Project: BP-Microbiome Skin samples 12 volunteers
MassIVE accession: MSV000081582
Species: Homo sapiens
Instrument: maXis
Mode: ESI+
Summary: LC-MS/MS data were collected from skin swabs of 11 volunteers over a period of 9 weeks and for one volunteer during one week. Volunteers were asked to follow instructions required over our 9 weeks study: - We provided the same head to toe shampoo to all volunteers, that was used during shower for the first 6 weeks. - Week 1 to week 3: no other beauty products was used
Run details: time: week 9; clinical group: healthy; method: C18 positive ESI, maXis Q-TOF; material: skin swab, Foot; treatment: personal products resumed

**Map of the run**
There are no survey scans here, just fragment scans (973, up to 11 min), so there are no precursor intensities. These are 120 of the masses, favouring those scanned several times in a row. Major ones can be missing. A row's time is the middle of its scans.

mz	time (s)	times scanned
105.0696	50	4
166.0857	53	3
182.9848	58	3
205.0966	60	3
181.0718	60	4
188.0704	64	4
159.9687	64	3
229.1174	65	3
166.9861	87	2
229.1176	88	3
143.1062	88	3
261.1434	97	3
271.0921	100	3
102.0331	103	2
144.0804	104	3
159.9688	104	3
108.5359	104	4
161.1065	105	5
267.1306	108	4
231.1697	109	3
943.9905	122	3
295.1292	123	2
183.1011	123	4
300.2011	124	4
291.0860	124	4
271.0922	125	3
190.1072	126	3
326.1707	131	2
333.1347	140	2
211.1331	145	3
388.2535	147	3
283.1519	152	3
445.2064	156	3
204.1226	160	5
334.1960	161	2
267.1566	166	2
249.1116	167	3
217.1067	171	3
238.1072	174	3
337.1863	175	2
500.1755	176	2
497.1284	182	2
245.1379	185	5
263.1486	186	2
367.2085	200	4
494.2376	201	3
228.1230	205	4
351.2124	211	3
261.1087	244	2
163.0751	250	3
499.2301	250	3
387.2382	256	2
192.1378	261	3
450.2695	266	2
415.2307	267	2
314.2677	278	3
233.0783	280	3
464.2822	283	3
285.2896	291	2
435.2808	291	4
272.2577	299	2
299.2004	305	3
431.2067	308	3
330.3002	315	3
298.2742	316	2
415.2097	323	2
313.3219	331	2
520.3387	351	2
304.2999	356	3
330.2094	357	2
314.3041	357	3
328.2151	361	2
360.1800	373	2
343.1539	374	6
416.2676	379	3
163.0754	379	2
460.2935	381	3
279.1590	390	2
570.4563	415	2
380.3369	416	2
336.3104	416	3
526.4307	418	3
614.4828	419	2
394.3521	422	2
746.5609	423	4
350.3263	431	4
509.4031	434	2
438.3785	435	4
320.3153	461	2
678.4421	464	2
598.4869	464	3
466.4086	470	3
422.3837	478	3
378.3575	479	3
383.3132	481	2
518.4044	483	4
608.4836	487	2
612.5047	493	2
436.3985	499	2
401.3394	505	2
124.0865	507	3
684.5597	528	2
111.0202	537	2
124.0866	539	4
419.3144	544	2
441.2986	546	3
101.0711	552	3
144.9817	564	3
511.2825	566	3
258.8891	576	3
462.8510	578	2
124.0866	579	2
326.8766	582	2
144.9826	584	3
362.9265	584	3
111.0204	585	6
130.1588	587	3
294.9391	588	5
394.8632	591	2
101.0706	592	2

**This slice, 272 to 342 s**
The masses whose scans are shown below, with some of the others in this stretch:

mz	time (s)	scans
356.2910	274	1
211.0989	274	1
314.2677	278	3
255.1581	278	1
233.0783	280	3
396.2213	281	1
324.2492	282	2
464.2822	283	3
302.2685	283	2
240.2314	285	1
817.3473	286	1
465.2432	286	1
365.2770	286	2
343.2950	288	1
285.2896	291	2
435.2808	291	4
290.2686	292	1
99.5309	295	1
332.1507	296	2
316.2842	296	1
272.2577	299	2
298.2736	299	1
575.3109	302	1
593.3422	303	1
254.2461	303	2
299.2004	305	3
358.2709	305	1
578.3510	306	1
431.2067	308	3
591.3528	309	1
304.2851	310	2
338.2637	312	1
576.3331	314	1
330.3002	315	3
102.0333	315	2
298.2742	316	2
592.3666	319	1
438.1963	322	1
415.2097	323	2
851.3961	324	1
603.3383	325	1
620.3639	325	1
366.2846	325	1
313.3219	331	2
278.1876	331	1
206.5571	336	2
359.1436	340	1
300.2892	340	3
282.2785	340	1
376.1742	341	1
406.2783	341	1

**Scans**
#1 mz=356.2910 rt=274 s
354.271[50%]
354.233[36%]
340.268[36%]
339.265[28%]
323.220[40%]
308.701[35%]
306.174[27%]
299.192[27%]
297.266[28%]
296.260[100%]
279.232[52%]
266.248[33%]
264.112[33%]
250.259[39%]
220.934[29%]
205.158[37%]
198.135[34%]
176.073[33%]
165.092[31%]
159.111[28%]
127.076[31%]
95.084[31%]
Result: Precursor loses NH3 to 339.265.

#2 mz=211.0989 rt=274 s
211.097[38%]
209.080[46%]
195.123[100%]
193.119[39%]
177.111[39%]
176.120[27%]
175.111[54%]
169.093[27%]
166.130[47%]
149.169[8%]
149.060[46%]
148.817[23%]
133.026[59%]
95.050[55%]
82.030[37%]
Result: Precursor loses H2S to 177.111.

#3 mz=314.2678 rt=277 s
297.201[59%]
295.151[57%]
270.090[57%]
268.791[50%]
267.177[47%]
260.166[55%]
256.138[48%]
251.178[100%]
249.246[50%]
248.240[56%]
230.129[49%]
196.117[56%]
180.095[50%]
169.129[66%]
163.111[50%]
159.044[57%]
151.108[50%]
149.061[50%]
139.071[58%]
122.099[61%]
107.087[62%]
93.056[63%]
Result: Best ion formula, uncertain: C18H36NO3+. This scan alone may not settle the call. Much of the strong signal is not assigned to this ion.

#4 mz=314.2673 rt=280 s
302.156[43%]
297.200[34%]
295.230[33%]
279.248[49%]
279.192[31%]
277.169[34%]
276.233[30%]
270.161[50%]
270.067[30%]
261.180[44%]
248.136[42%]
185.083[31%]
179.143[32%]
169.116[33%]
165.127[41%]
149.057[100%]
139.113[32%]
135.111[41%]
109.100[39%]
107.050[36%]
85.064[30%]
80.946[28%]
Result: Best ion formula, uncertain: C18H36NO3+. This scan alone may not settle the call. Much of the strong signal is not assigned to this ion.

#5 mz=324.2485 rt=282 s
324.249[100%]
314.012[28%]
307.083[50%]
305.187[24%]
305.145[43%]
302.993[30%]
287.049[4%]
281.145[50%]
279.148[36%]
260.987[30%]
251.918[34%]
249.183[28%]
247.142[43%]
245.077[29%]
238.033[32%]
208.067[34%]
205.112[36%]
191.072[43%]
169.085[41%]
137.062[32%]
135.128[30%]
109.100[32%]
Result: Best ion formula, uncertain: C17H35NNaO3+. This ion alone may not settle the call. Much of the strong signal is not assigned to this ion.

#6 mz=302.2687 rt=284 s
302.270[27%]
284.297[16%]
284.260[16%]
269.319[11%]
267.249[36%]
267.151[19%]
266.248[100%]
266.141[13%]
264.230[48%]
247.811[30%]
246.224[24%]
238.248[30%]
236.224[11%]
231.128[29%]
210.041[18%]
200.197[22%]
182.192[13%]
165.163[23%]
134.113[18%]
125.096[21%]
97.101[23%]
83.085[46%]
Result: Best ion formula, uncertain: C17H36NO3+.

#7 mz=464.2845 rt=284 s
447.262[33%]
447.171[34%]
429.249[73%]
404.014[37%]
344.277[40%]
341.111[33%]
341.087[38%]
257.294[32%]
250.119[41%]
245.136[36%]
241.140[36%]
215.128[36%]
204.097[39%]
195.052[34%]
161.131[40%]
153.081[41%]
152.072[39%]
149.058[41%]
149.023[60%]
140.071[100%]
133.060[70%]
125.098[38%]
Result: Precursor loses H2O + NH3 to 429.249.

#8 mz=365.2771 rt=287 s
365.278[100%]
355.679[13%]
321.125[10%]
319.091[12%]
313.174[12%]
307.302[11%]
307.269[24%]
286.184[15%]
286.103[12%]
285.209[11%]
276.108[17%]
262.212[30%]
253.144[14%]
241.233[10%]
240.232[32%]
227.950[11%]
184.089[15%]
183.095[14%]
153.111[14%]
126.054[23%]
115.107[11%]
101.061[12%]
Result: Tentatively Lauramidopropyl betaine, CCCCCCCCCCCC(=O)NCCC[N+](C)(C)CC(=O)[O-] or a related isomer (C19H38N2O3, [M+Na]+).

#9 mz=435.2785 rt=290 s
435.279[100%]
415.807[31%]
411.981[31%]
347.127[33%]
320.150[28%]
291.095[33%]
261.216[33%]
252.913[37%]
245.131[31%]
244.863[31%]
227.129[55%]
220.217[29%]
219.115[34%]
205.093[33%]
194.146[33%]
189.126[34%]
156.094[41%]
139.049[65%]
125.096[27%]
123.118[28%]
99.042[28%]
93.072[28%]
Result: By mass alone: 123.118 C9H15+.

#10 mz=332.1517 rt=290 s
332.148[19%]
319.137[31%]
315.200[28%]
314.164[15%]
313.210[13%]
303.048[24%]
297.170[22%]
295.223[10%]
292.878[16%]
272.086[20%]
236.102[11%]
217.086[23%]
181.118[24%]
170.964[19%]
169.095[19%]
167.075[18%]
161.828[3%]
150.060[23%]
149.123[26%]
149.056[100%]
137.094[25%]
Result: Best ion formula, uncertain: C18H22NO5+. This scan alone may not settle the call. Much of the strong signal is not assigned to this ion.

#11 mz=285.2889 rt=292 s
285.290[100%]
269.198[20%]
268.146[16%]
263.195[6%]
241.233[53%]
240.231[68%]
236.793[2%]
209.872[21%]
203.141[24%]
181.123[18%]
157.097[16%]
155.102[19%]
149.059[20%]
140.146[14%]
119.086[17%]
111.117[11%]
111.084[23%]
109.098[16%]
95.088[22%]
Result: Ion formula C17H37N2O+; adduct and structure open. This scan alone may not settle the call. Much of the strong signal is not assigned to this ion.

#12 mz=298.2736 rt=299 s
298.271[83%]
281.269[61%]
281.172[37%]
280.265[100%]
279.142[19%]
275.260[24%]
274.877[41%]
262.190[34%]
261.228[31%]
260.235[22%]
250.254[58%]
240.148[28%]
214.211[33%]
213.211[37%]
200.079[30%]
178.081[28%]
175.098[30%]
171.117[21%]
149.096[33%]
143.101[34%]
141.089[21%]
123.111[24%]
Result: Ranked ion formulas (unconfirmed): C18H36NO2+, score 0.78. Top candidate: [M+H]+ of C18H35NO2. If C18H36NO2+: fragments: 280.265 C18H34NO+, 250.254 C17H32N+, 149.096 C10H13O+.

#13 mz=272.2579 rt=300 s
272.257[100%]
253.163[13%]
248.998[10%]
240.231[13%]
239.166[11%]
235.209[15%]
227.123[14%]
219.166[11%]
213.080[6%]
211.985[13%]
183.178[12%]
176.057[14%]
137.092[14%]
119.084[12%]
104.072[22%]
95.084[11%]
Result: Best ion formula, uncertain: C16H34NO2+. This scan alone may not settle the call.

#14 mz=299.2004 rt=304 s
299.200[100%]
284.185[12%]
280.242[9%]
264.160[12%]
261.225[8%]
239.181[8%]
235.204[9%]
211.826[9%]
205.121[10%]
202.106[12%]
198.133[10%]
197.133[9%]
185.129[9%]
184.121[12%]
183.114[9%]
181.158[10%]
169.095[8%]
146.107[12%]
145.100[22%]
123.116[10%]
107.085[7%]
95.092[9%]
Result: Best ion formula, uncertain: C20H27O2+.

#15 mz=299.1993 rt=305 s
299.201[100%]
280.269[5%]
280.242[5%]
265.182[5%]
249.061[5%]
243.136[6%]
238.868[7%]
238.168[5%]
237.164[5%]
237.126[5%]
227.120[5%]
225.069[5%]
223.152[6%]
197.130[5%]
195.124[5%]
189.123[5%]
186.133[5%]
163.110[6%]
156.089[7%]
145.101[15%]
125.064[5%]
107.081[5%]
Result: Best ion formula, uncertain: C20H27O2+. This scan alone may not settle the call.

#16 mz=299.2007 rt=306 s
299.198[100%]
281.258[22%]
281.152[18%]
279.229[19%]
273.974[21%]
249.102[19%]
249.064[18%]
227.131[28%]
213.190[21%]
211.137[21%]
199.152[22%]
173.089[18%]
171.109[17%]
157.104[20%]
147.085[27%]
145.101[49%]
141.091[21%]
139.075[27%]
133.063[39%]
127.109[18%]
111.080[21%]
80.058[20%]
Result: Best ion formula, uncertain: C20H27O2+. Much of the strong signal is not assigned to this ion.

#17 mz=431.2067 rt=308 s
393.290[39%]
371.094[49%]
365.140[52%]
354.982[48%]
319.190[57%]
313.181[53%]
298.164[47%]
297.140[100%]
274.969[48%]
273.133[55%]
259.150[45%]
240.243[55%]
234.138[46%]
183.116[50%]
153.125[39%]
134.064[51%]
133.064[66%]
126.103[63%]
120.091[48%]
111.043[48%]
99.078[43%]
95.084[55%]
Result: Best ion formula, uncertain: C24H31O7+. This scan alone may not settle the call. Much of the strong signal is not assigned to this ion.

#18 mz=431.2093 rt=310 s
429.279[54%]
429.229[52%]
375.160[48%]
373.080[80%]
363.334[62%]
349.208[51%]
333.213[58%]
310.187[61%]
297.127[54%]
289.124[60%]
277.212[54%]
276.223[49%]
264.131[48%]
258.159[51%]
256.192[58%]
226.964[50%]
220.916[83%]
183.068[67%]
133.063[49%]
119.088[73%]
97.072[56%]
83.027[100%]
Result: Best ion formula, uncertain: C24H31O7+. This scan alone may not settle the call. Much of the strong signal is not assigned to this ion.

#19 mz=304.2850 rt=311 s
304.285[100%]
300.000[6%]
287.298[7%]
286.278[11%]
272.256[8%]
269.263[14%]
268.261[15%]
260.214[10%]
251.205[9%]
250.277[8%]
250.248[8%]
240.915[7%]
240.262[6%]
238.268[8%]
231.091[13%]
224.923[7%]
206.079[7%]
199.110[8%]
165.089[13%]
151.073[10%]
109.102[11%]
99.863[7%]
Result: Best ion formula, uncertain: C17H38NO3+.

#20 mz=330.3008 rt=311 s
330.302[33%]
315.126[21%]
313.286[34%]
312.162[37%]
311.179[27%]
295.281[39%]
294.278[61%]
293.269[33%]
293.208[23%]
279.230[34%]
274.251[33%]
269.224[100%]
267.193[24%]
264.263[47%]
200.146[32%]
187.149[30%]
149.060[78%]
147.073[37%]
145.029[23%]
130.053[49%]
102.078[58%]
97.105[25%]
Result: Best ion formula, uncertain: C19H40NO3+. This scan alone may not settle the call. Much of the strong signal is not assigned to this ion.

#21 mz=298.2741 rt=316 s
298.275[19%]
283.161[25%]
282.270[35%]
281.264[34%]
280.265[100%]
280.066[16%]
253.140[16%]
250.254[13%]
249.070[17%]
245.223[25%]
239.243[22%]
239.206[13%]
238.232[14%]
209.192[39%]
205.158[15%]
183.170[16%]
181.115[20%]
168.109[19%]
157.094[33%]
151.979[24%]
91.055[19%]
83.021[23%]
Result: Ion formula C18H36NO2+; adduct and structure open. Much of the strong signal is not assigned to this ion.

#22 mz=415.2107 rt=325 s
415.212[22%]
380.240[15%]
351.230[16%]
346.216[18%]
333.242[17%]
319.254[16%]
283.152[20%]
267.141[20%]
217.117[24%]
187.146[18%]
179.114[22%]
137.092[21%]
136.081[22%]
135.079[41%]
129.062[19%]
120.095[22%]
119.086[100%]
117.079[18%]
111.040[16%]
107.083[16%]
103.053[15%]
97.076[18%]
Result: Ion formula C24H31O6+; adduct and structure open. This scan alone may not settle the call. Much of the strong signal is not assigned to this ion.

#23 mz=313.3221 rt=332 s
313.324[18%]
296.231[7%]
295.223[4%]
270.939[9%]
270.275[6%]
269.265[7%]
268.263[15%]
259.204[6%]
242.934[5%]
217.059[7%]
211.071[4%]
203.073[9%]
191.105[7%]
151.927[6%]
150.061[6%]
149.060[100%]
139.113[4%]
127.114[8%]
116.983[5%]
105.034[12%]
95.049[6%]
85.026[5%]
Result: Ion formula C19H41N2O+; adduct and structure open. This scan alone may not settle the call. Much of the strong signal is not assigned to this ion.

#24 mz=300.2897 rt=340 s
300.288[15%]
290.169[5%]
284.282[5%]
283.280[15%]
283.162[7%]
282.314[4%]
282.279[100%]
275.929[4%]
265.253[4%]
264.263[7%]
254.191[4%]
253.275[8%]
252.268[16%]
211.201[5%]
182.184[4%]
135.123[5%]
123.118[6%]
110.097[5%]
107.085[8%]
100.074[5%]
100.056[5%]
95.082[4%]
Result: A weak lead: SPB 18:1;O2, C18H37NO2, [M+H]+.
Fragment ions:
  107.085 = C8H11+
  110.097 = C7H12N+
  123.118 = C9H15+
  252.268 = C17H34N+
  282.279 = C18H36NO+
  300.288 = C18H38NO2+ (precursor)

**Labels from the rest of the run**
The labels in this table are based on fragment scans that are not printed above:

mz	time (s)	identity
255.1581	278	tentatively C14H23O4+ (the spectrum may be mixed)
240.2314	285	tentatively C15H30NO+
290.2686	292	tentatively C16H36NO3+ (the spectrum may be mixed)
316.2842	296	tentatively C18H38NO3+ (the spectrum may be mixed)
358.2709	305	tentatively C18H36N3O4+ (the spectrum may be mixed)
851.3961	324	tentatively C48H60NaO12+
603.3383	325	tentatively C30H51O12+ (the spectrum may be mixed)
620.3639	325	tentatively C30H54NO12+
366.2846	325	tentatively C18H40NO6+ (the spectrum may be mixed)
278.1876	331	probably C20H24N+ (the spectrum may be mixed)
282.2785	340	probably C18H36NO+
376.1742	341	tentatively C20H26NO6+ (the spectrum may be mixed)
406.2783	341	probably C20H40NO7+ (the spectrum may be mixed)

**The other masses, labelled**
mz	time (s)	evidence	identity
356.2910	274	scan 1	unknown
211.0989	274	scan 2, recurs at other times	unknown (perhaps background, or a peak's tail)
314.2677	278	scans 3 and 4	tentatively C18H36NO3+ (the spectrum may be mixed)
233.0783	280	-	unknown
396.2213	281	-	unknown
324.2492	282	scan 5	tentatively C17H35NNaO3+ (the spectrum may be mixed)
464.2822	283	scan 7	unknown
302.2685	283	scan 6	tentatively C17H36NO3+
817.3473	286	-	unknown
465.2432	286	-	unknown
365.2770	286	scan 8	tentatively Lauramidopropyl betaine or an isomer, C19H38N2O3 [M+Na]+, usually a lab contaminant
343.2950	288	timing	probably [M+H]+ of the molecule that gives 365.2770 (tentatively Lauramidopropyl betaine or an isomer), usually a lab contaminant
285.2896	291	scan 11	probably C17H37N2O+ (the spectrum may be mixed)
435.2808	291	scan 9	unknown
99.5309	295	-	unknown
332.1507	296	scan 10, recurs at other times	tentatively C18H22NO5+ (the spectrum may be mixed) (perhaps background, or a peak's tail)
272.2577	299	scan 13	tentatively C16H34NO2+
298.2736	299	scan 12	unknown
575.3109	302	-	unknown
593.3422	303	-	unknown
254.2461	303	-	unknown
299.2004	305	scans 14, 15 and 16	tentatively C20H27O2+
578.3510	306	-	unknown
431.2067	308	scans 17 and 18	tentatively C24H31O7+ (the spectrum may be mixed)
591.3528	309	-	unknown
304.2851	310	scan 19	tentatively C17H38NO3+
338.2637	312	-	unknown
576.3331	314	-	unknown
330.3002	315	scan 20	tentatively C19H40NO3+ (the spectrum may be mixed)
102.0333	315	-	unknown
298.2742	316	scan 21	probably C18H36NO2+ (the spectrum may be mixed)
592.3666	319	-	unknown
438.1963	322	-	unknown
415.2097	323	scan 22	probably C24H31O6+ (the spectrum may be mixed)
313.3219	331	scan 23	probably C19H41N2O+ (the spectrum may be mixed)
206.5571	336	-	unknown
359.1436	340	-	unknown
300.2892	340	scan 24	tentatively SPB 18:1;O2, C18H37NO2 [M+H]+

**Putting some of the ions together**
- At 286 s, 2 masses probably come from one molecule, tentatively Lauramidopropyl betaine or an isomer (C19H38N2O3), usually a lab contaminant: 365.2770 [M+Na]+ and 343.2950 [M+H]+.